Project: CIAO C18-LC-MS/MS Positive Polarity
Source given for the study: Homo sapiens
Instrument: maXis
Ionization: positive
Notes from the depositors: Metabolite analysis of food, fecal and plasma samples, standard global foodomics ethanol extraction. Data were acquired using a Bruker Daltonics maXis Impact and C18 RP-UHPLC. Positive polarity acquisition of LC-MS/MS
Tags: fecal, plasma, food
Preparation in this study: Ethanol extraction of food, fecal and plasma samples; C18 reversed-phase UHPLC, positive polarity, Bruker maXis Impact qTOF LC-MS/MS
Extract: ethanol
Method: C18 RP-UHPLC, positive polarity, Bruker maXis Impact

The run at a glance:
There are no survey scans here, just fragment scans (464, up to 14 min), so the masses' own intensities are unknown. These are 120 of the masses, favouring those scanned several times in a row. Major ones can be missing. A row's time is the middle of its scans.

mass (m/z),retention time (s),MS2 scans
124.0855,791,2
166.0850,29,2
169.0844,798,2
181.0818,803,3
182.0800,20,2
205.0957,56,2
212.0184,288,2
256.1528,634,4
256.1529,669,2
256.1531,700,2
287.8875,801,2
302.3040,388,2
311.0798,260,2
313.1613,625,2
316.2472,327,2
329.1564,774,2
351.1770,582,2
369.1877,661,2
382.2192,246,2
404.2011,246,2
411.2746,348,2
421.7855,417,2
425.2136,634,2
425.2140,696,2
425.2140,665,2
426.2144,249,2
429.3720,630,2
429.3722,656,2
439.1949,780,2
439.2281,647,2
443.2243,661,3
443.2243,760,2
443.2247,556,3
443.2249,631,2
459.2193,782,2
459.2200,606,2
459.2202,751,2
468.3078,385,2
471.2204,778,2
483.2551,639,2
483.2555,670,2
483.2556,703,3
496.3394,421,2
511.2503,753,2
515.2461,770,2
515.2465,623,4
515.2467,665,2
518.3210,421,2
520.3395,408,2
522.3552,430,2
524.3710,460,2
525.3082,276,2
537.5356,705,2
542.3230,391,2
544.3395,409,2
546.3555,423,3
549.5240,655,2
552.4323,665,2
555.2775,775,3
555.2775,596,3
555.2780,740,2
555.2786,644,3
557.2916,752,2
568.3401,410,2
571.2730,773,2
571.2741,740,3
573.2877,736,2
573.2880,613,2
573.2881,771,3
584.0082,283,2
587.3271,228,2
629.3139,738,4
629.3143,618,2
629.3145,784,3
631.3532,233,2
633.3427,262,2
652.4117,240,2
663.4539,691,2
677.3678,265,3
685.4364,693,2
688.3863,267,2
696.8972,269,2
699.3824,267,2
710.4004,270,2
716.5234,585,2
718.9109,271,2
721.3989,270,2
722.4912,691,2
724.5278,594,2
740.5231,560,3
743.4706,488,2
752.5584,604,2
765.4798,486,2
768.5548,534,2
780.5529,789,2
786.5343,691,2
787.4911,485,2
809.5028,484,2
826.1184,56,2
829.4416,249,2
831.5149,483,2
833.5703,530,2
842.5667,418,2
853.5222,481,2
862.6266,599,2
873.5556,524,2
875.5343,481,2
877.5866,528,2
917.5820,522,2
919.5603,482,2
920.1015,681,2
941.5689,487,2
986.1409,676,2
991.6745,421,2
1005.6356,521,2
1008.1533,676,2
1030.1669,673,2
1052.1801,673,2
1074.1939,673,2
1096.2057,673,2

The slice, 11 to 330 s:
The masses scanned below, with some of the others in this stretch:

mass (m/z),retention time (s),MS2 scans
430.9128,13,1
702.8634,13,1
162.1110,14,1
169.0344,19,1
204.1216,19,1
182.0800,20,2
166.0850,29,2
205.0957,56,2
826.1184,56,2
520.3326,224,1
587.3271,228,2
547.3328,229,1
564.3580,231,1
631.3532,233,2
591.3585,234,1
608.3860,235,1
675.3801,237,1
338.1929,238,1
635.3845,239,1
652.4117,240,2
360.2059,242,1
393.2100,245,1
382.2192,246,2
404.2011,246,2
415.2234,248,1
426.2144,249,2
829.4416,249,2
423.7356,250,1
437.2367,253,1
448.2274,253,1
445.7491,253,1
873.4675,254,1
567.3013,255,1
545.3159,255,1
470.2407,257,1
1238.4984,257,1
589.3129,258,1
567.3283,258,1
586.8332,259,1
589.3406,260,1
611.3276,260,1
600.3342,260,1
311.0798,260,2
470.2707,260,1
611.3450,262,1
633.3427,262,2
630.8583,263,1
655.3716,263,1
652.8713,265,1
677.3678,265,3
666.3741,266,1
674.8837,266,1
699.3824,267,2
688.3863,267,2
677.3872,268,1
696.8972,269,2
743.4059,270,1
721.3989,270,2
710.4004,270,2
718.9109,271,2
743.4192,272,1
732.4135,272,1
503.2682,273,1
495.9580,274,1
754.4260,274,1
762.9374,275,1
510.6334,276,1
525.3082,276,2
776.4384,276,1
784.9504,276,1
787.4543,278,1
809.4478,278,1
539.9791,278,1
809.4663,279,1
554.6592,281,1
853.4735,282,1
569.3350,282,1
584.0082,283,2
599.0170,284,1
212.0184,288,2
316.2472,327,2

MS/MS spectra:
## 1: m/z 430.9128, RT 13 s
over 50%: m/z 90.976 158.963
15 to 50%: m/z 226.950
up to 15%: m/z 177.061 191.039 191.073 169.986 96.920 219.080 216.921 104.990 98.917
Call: Likely salt cluster ion.

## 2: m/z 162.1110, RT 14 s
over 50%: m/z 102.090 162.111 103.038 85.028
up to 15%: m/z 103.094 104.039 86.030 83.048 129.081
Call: Composition C7H16NO3+; not identified further.
Peak assignments: 162.111 precursor | 103.038 C4H7O3+ | 102.090 C5H12NO+ | 85.028 C4H5O2+ | 83.048 C5H7O+

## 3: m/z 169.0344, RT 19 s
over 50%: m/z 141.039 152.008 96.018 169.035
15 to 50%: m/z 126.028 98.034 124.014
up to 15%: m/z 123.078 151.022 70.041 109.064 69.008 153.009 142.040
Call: [M+H]+ of Uric acid (C5H4N4O3); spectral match. O=c1[nH]c(=O)c2[nH]c(=O)[nH]c2[nH]1. Compound class: Organoheterocyclic compounds / Imidazopyrimidines.
Peak assignments: 169.035 precursor | 141.039 C4H5N4O2+ | 126.028 C4H4N3O2+ | 124.014 C4H2N3O2+ | 98.034 C3H4N3O+ | 96.018 C3H2N3O+ | 69.008 C2HN2O+

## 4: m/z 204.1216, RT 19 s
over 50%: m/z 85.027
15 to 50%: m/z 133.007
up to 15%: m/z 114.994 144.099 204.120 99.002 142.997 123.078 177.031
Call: Composition C9H18NO4+; not identified further. This scan alone may not settle the call.
Peak assignments: 204.120 precursor | 85.027 C4H5O2+

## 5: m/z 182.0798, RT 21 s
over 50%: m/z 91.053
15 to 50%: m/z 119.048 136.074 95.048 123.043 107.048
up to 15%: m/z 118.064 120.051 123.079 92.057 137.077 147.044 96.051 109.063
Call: [M+H]+ of Tyrosine (C9H11NO3); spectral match. C(=O)(O)C(N)Cc1ccc(O)cc1 Stereochemistry is not determined. Class: Organic acids and derivatives > Carboxylic acids and derivatives.
Peak assignments: 136.074 C8H10NO+ tyrosine immonium | 119.048 C8H7O+ | 118.064 C8H8N+ | 109.063 C7H9O+ (*Cc1ccc(O)cc1) | 107.048 C7H7O+ hydroxybenzyl | 95.048 C6H7O+ (*c1ccc(O)cc1) | 91.053 C7H7+ benzyl/tropylium

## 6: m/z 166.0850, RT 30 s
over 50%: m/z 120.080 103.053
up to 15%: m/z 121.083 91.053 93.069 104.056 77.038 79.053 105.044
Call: [M+H]+ of Phenylalanine (C9H11NO2); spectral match. NC(Cc1ccccc1)C(=O)O. Class: Organic acids and derivatives > Carboxylic acids and derivatives.
Peak assignments: 120.080 C8H10N+ phenylalanine immonium | 103.053 C8H7+ | 93.069 C7H9+ (*Cc1ccccc1) | 91.053 C7H7+ benzyl/tropylium | 79.053 C6H7+ (*c1ccccc1)

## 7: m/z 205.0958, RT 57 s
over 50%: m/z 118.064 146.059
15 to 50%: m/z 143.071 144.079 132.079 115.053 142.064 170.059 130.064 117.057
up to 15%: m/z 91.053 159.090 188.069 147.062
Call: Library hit: Tryptophan; C11H12N2O2; [M+H]+; c1cccc2c(CC(N)C(=O)O)c[nH]c12. Compound class: Organoheterocyclic compounds > Indoles and derivatives.
Peak assignments: 188.069 C11H10NO2+ | 170.059 C11H8NO+ | 159.090 C10H11N2+ tryptophan immonium | 146.059 C9H8NO+ | 144.079 C10H10N+ | 143.071 C10H9N+• | 142.064 C10H8N+ | 132.079 C9H10N+ (*Cc1c[nH]c2ccccc12) | 130.064 C9H8N+ indolylmethyl (quinolinium) | 118.064 C8H8N+ (*c1c[nH]c2ccccc12) | 117.057 C8H7N+• | 115.053 C9H7+ | 91.053 C7H7+

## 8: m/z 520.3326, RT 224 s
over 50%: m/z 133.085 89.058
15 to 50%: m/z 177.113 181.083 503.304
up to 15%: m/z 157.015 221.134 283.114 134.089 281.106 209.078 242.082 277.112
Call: Composition C22H50NO12+; not identified further. Class: Organooxygen compounds.
Peak assignments: 503.304 C22H47O12+ | 283.114 C14H19O6+ | 177.113 C11H15NO+• | 133.085 C6H13O3+ | 89.058 C4H9O2+

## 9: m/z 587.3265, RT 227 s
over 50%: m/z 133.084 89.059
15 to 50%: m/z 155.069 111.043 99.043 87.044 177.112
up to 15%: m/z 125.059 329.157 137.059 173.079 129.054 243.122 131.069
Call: Tentative composition C26H51O14+.
Peak assignments: 243.122 C12H19O5+ | 177.112 C8H17O4+ | 173.079 C8H13O4+ | 155.069 C8H11O3+ | 133.084 C6H13O3+ | 131.069 C6H11O3+ | 129.054 C6H9O3+ | 125.059 C7H9O2+ | 111.043 C6H7O2+ | 99.043 C5H7O2+ | 89.059 C4H9O2+ | 87.044 C4H7O2+

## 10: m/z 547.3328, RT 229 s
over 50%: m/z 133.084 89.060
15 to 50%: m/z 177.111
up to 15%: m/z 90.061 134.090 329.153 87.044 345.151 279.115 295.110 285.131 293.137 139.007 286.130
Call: [M+H]+ of C24H50O13, probably dodecaethylene glycol, OCCOCCOCCOCCOCCOCCOCCOCCOCCOCCOCCOCCO. Class: Organooxygen compounds.
Peak assignments: 177.111 C8H17O4+ (*CCOCCOCCOCCO) | 133.084 C6H13O3+ (*CCOCCOCCO) | 89.060 C4H9O2+ (*CCOCCO) | 87.044 C4H7O2+
Structure candidates for C24H50O13 [M+H]+, most likely first: 0.81 dodecaethylene glycol, OCCOCCOCCOCCOCCOCCOCCOCCOCCOCCOCCOCCO | 0.19 not listed

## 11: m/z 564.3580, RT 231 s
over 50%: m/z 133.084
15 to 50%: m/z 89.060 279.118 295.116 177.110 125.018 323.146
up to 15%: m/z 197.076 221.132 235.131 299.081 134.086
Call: Elutes with scan 10, and the two masses fit one molecule, C24H50O13, as [M+H]+ there and [M+NH4]+ here. Tentatively dodecaethylene glycol, OCCOCCOCCOCCOCCOCCOCCOCCOCCOCCOCCOCCO (C24H50O13, [M+NH4]+). Class: Organooxygen compounds.
Peak assignments: 295.116 C15H19O6+ | 279.118 C15H19O5+ | 235.131 C14H19O3+ | 177.110 C8H17O4+ | 133.084 C6H13O3+ | 89.060 C4H9O2+
Structure candidates for C24H50O13 [M+NH4]+, most likely first: 0.69 dodecaethylene glycol, OCCOCCOCCOCCOCCOCCOCCOCCOCCOCCOCCOCCO | 0.03 COC(COCCOCCOCCOCCOCCOCCOCCOCCOCCOCCO)OC | 0.28 not listed

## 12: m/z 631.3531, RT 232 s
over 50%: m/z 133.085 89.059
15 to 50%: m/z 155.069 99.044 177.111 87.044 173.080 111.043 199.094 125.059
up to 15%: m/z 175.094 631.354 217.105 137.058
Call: Likely formula C28H54O15 ([M+H]+, ion C28H55O15+).
Peak assignments: 631.354 precursor | 217.105 C10H17O5+ | 199.094 C10H15O4+ | 177.111 C8H17O4+ | 175.094 C8H15O4+ | 173.080 C8H13O4+ | 155.069 C8H11O3+ | 133.085 C6H13O3+ | 125.059 C7H9O2+ | 111.043 C6H7O2+ | 99.044 C5H7O2+ | 89.059 C4H9O2+ | 87.044 C4H7O2+
Structure candidates for C28H54O15 [M+H]+, most likely first: 0.17 OCCOCCOCCOCCOCCOCCOC1COC2C(OCCOCCOCCOCCOCCO)COC12 (in silico) | 0.83 not listed

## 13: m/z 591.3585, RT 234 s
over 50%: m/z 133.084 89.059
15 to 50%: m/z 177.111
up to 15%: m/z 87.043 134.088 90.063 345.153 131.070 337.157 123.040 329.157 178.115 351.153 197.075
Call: Composition C26H55O14+; not identified further. This ion alone may not settle the call.
Peak assignments: 177.111 C8H17O4+ | 133.084 C6H13O3+ | 89.059 C4H9O2+ | 87.043 C4H7O2+

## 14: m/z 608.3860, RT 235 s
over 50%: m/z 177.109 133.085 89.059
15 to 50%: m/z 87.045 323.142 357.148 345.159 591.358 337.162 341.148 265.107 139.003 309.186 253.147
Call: Composition C26H58NO14+; not identified further.

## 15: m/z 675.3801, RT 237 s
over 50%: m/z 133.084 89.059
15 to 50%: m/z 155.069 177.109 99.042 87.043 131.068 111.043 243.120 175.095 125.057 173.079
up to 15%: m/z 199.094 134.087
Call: Tentative composition C30H59O16+. This scan alone may not settle the call.
Peak assignments: 243.120 C12H19O5+ | 199.094 C10H15O4+ | 177.109 C8H17O4+ | 175.095 C8H15O4+ | 173.079 C8H13O4+ | 155.069 C8H11O3+ | 133.084 C6H13O3+ | 131.068 C6H11O3+ | 111.043 C6H7O2+ | 99.042 C5H7O2+ | 89.059 C4H9O2+ | 87.043 C4H7O2+
Structure candidates for C30H58O16 [M+H]+, most likely first: 0.11 O=C(O)CCCCC(=O)OCCOCCOCCOCCOCCOCCOCCOCCOCCOCCOCCOCCO | 0.03 COC(=O)CCOCCOCCOCCOCCOCCOCCOCCOCCOCCOCCOCCOCCC(=O)OC | 0.86 not listed

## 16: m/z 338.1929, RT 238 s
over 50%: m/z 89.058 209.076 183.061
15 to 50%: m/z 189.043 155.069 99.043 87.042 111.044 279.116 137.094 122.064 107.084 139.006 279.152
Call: Precursor loses C3H9N to 279.116. Low-mass fragments fit 111.044 C6H7O2+, 89.058 C4H9O2+, 87.042 C4H7O2+. Often a marker: 89.058 (polyethylene glycol unit); isomers are possible.

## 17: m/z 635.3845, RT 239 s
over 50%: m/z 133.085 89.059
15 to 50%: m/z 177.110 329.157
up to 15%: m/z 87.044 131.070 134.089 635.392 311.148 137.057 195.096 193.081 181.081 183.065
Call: [M+H]+ of C28H58O15, probably HO-PEG14-OH, OCCOCCOCCOCCOCCOCCOCCOCCOCCOCCOCCOCCOCCOCCO. Class: Organooxygen compounds.
Peak assignments: 329.157 C16H25O7+ | 177.110 C8H17O4+ (*CCOCCOCCOCCO) | 133.085 C6H13O3+ (*CCOCCOCCO) | 89.059 C4H9O2+ (*CCOCCO) | 87.044 C4H7O2+
Structure candidates for C28H58O15 [M+H]+, most likely first: 0.80 HO-PEG14-OH, OCCOCCOCCOCCOCCOCCOCCOCCOCCOCCOCCOCCOCCOCCO | 0.20 not listed

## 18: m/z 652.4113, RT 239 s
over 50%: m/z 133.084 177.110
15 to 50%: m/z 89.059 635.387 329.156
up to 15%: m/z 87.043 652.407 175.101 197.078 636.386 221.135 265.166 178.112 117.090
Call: Appears at about the same time as scan 17, and together they fit one molecule, C28H58O15, as [M+H]+ there and [M+NH4]+ here. [M+NH4]+ of C28H58O15, probably HO-PEG14-OH, OCCOCCOCCOCCOCCOCCOCCOCCOCCOCCOCCOCCOCCOCCO. Class: Organooxygen compounds.
Peak assignments: 652.407 precursor | 329.156 C16H25O7+ | 221.135 C10H21O5+ (*CCOCCOCCOCCOCCO) | 177.110 C8H17O4+ (*CCOCCOCCOCCO) | 133.084 C6H13O3+ (*CCOCCOCCO) | 117.090 C6H13O2+ | 89.059 C4H9O2+ (*CCOCCO) | 87.043 C4H7O2+
Structure candidates for C28H58O15 [M+NH4]+, most likely first: 0.82 HO-PEG14-OH, OCCOCCOCCOCCOCCOCCOCCOCCOCCOCCOCCOCCOCCOCCO | 0.18 not listed

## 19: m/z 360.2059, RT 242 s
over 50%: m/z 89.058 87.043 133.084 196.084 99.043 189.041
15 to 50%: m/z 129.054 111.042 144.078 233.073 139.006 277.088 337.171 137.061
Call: Low-mass fragments fit 89.058 C4H9O2+, 87.043 C4H7O2+. Often a marker: 89.058 (polyethylene glycol unit); isomers are possible.

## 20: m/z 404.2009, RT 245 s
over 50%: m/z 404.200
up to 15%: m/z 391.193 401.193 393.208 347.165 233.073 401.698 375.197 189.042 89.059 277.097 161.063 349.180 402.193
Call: Low-mass fragments fit 89.059 C4H9O2+. Often a marker: 89.059 (polyethylene glycol unit); isomers are possible.

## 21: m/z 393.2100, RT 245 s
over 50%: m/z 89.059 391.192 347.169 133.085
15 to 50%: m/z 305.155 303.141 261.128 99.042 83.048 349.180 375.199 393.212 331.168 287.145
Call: Tentatively Octaethylene glycol, OCCOCCOCCOCCOCCOCCOCCOCCO (C16H34O9, [M+Na]+).
Peak assignments: 331.168 C14H28NaO7+ | 261.128 C10H22NaO6+ | 133.085 C6H13O3+ | 99.042 C5H7O2+ | 89.059 C4H9O2+ | 83.048 C5H7O+

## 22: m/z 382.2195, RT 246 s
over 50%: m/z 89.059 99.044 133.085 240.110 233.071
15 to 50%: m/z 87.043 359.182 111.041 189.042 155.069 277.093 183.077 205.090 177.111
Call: Low-mass fragments fit 133.085 C6H13O3+, 99.044 C5H7O2+, 89.059 C4H9O2+, 87.043 C4H7O2+. Often a marker: 133.085 (polyethylene glycol unit), 89.059 (polyethylene glycol unit); isomers are possible.

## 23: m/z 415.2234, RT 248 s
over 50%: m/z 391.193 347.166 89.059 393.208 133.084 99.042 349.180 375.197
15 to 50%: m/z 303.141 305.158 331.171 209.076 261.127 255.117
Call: Low-mass fragments fit 89.059 C4H9O2+. Often a marker: 89.059 (polyethylene glycol unit); isomers are possible.

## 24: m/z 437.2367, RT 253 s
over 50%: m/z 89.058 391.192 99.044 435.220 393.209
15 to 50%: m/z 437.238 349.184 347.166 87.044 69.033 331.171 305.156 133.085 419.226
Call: Ion C20H37O10+; neutral C20H36O10, RDBE 3; structure open.
Peak assignments: 437.238 precursor | 419.226 C20H35O9+ | 393.209 C18H33O9+ | 391.192 C18H31O9+ | 349.184 C16H29O8+ | 347.166 C16H27O8+ | 331.171 C16H27O7+ | 305.156 C14H25O7+ | 133.085 C6H13O3+ | 99.044 C5H7O2+ | 89.058 C4H9O2+ | 87.044 C4H7O2+ | 69.033 C4H5O+

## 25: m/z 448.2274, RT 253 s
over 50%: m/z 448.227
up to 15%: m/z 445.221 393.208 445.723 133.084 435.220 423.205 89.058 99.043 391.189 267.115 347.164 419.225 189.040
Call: Low-mass fragments fit 89.058 C4H9O2+. Often a marker: 89.058 (polyethylene glycol unit); isomers are possible.

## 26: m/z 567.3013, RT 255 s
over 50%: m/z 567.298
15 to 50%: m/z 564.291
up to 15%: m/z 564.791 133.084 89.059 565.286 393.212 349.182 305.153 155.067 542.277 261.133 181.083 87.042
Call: Low-mass fragments fit 89.059 C4H9O2+, 87.042 C4H7O2+. Often a marker: 89.059 (polyethylene glycol unit); isomers are possible.

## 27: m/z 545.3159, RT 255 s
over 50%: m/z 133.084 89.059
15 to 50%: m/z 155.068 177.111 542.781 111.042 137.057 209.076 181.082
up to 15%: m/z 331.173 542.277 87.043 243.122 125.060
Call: Tentative composition C24H49O13+. This scan alone may not settle the call.
Peak assignments: 177.111 C8H17O4+ | 155.068 C8H11O3+ | 133.084 C6H13O3+ | 111.042 C6H7O2+ | 89.059 C4H9O2+ | 87.043 C4H7O2+

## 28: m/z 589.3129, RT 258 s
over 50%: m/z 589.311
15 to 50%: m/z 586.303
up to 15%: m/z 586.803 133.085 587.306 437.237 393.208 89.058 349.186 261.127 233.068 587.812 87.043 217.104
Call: Low-mass fragments fit 89.058 C4H9O2+, 87.043 C4H7O2+. Often a marker: 89.058 (polyethylene glycol unit); isomers are possible.

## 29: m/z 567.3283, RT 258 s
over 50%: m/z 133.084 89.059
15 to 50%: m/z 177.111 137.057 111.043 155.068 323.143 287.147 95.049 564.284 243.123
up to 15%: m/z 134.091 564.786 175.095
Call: Low-mass fragments fit 95.049 C6H7O+, 89.059 C4H9O2+. Often a marker: 89.059 (polyethylene glycol unit); isomers are possible.

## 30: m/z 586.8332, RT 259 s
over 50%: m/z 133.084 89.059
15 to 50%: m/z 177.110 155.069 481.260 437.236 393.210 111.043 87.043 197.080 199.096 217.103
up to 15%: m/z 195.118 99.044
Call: Low-mass fragments fit 99.044 C5H7O2+, 89.059 C4H9O2+, 87.043 C4H7O2+. Often a marker: 89.059 (polyethylene glycol unit); isomers are possible.

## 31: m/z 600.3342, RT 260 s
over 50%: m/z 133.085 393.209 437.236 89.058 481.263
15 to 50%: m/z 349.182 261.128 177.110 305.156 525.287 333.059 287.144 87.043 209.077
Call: Low-mass fragments fit 89.058 C4H9O2+, 87.043 C4H7O2+. Often a marker: 89.058 (polyethylene glycol unit); isomers are possible.

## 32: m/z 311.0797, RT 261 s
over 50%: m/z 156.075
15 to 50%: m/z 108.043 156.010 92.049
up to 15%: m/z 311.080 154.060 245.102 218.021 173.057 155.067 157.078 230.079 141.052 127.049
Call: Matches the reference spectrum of Sulfadimethoxine. Formula C12H14N4O4S, ion [M+H]+, structure COc1cc(NS(=O)(=O)c2ccc(N)cc2)nc(OC)n1. Alternative with the same formula: Sulfadoxine (COc1ncnc(NS(=O)(=O)c2ccc(N)cc2)c1OC). (Benzenoids / Benzene and substituted derivatives).
Peak assignments: 311.080 precursor | 245.102 C12H13N4O2+ | 218.021 C6H8N3O4S+ | 156.075 C6H10N3O2+ | 156.010 C6H6NO2S+ | 154.060 C6H8N3O2+ | 127.049 C5H7N2O2+ | 108.043 C6H6NO+ | 92.049 C6H6N+

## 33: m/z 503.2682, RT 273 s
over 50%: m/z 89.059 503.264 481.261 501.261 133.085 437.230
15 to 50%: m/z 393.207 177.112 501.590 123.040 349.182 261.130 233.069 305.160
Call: Low-mass fragments fit 89.059 C4H9O2+. Often a marker: 89.059 (polyethylene glycol unit); isomers are possible.

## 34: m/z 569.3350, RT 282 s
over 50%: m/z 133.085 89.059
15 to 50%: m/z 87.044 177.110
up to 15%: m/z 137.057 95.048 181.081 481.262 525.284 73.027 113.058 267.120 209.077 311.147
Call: Tentative composition C30H49O10+. This scan alone may not settle the call.
Peak assignments: 311.147 C16H23O6+ | 267.120 C14H19O5+ | 177.110 C8H17O4+ | 133.085 C6H13O3+ | 113.058 C6H9O2+ | 95.048 C6H7O+ | 89.059 C4H9O2+ | 87.044 C4H7O2+ | 73.027 C3H5O2+

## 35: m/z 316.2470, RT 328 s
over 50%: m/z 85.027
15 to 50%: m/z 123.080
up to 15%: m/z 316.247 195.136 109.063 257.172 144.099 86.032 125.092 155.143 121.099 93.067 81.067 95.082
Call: Composition C17H34NO4+; not identified further. Class: Fatty Acyls.
Peak assignments: 316.247 precursor | 257.172 C14H25O4+ | 121.099 C9H13+ | 109.063 C7H9O+ | 85.027 C4H5O2+

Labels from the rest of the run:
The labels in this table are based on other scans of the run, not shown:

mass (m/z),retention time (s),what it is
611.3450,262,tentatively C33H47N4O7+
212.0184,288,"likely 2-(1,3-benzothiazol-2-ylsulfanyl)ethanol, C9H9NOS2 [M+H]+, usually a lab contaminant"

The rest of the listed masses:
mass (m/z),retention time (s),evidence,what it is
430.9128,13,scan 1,probably a salt cluster ion
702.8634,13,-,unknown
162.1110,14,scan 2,C7H16NO3+
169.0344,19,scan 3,"putatively Uric acid, C5H4N4O3 [M+H]+"
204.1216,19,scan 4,probably C9H18NO4+
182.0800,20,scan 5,"putatively Tyrosine, C9H11NO3 [M+H]+"
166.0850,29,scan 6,"putatively Phenylalanine, C9H11NO2 [M+H]+"
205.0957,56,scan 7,"putatively Tryptophan, C11H12N2O2 [M+H]+"
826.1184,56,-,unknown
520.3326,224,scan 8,C22H50NO12+
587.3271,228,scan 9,tentatively C26H51O14+
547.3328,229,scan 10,"likely dodecaethylene glycol, C24H50O13 [M+H]+, usually a lab contaminant"
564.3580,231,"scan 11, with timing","probably [M+NH4]+ of the molecule that gives 547.3328 (likely dodecaethylene glycol), usually a lab contaminant"
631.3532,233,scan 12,probably C28H54O15 [M+H]+
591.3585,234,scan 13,probably C26H55O14+
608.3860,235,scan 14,probably C26H58NO14+
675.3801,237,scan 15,tentatively C30H59O16+
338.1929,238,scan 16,unknown
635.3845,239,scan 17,"likely HO-PEG14-OH, C28H58O15 [M+H]+, usually a lab contaminant"
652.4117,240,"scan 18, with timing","probably [M+NH4]+ of the molecule that gives 635.3845 (likely HO-PEG14-OH), usually a lab contaminant"
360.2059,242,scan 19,unknown
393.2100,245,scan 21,"tentatively Octaethylene glycol, C16H34O9 [M+Na]+, usually a lab contaminant"
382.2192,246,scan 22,unknown
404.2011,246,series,"probably a PEG-type polymer or detergent, in a series with steps of C2H4O"
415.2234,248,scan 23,unknown
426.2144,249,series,"probably a PEG-type polymer or detergent, in a series with steps of C2H4O"
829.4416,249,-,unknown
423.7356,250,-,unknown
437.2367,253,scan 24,C20H37O10+
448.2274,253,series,"probably a PEG-type polymer or detergent, in a series with steps of C2H4O"
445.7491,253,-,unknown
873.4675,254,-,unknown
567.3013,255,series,"probably a PEG-type polymer or detergent, in a series with steps of C2H4O"
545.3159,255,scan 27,tentatively C24H49O13+
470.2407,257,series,"probably a PEG-type polymer or detergent, in a series with steps of C2H4O"
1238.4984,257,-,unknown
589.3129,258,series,"probably a PEG-type polymer or detergent, in a series with steps of C2H4O"
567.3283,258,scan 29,unknown
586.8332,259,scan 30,unknown
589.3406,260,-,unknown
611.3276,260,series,"probably a PEG-type polymer or detergent, in a series with steps of C2H4O"
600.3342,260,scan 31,unknown
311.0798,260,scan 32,"putatively Sulfadimethoxine or an isomer, C12H14N4O4S [M+H]+, often an added standard"
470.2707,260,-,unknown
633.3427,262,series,"probably a PEG-type polymer or detergent, in a series with steps of C2H4O"
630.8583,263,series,"probably a PEG-type polymer or detergent, in a series with steps of C2H4O"
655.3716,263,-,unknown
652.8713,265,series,"probably a PEG-type polymer or detergent, in a series with steps of C2H4O"
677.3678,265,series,"probably a PEG-type polymer or detergent, in a series with steps of C2H4O"
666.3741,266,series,"probably a PEG-type polymer or detergent, in a series with steps of C2H4O"
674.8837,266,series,"probably a PEG-type polymer or detergent, in a series with steps of C2H4O"
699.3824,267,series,"probably a PEG-type polymer or detergent, in a series with steps of C2H4O"
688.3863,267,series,"probably a PEG-type polymer or detergent, in a series with steps of C2H4O"
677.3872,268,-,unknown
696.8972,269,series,"probably a PEG-type polymer or detergent, in a series with steps of C2H4O"
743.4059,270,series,"probably a PEG-type polymer or detergent, in a series with steps of C2H4O"
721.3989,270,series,"probably a PEG-type polymer or detergent, in a series with steps of C2H4O"
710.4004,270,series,"probably a PEG-type polymer or detergent, in a series with steps of C2H4O"
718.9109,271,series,"probably a PEG-type polymer or detergent, in a series with steps of C2H4O"
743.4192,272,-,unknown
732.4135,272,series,"probably a PEG-type polymer or detergent, in a series with steps of C2H4O"
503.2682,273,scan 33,unknown
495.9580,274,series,"probably a PEG-type polymer or detergent, in a series with steps of C2H4O"
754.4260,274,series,"probably a PEG-type polymer or detergent, in a series with steps of C2H4O"
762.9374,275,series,"probably a PEG-type polymer or detergent, in a series with steps of C2H4O"
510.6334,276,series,"probably a PEG-type polymer or detergent, in a series with steps of C2H4O"
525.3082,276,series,"probably a PEG-type polymer or detergent, in a series with steps of C2H4O"
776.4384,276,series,"probably a PEG-type polymer or detergent, in a series with steps of C2H4O"
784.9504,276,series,"probably a PEG-type polymer or detergent, in a series with steps of C2H4O"
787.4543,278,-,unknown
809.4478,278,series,"probably a PEG-type polymer or detergent, in a series with steps of C2H4O"
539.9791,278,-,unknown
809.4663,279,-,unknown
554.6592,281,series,"probably a PEG-type polymer or detergent, in a series with steps of C2H4O"
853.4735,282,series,"probably a PEG-type polymer or detergent, in a series with steps of C2H4O"
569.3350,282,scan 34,"tentatively C30H49O10+, in a PEG-type series, so probably a contaminant"
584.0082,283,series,"probably a PEG-type polymer or detergent, in a series with steps of C2H4O"
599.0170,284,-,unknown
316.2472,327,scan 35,C17H34NO4+

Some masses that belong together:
- At 229 s, 2 masses probably come from one molecule, likely dodecaethylene glycol (C24H50O13), usually a lab contaminant: 547.3328 [M+H]+ and 564.3580 [M+NH4]+.
- At 239 s, 2 masses probably come from one molecule, likely HO-PEG14-OH (C28H58O15), usually a lab contaminant: 635.3845 [M+H]+ and 652.4117 [M+NH4]+.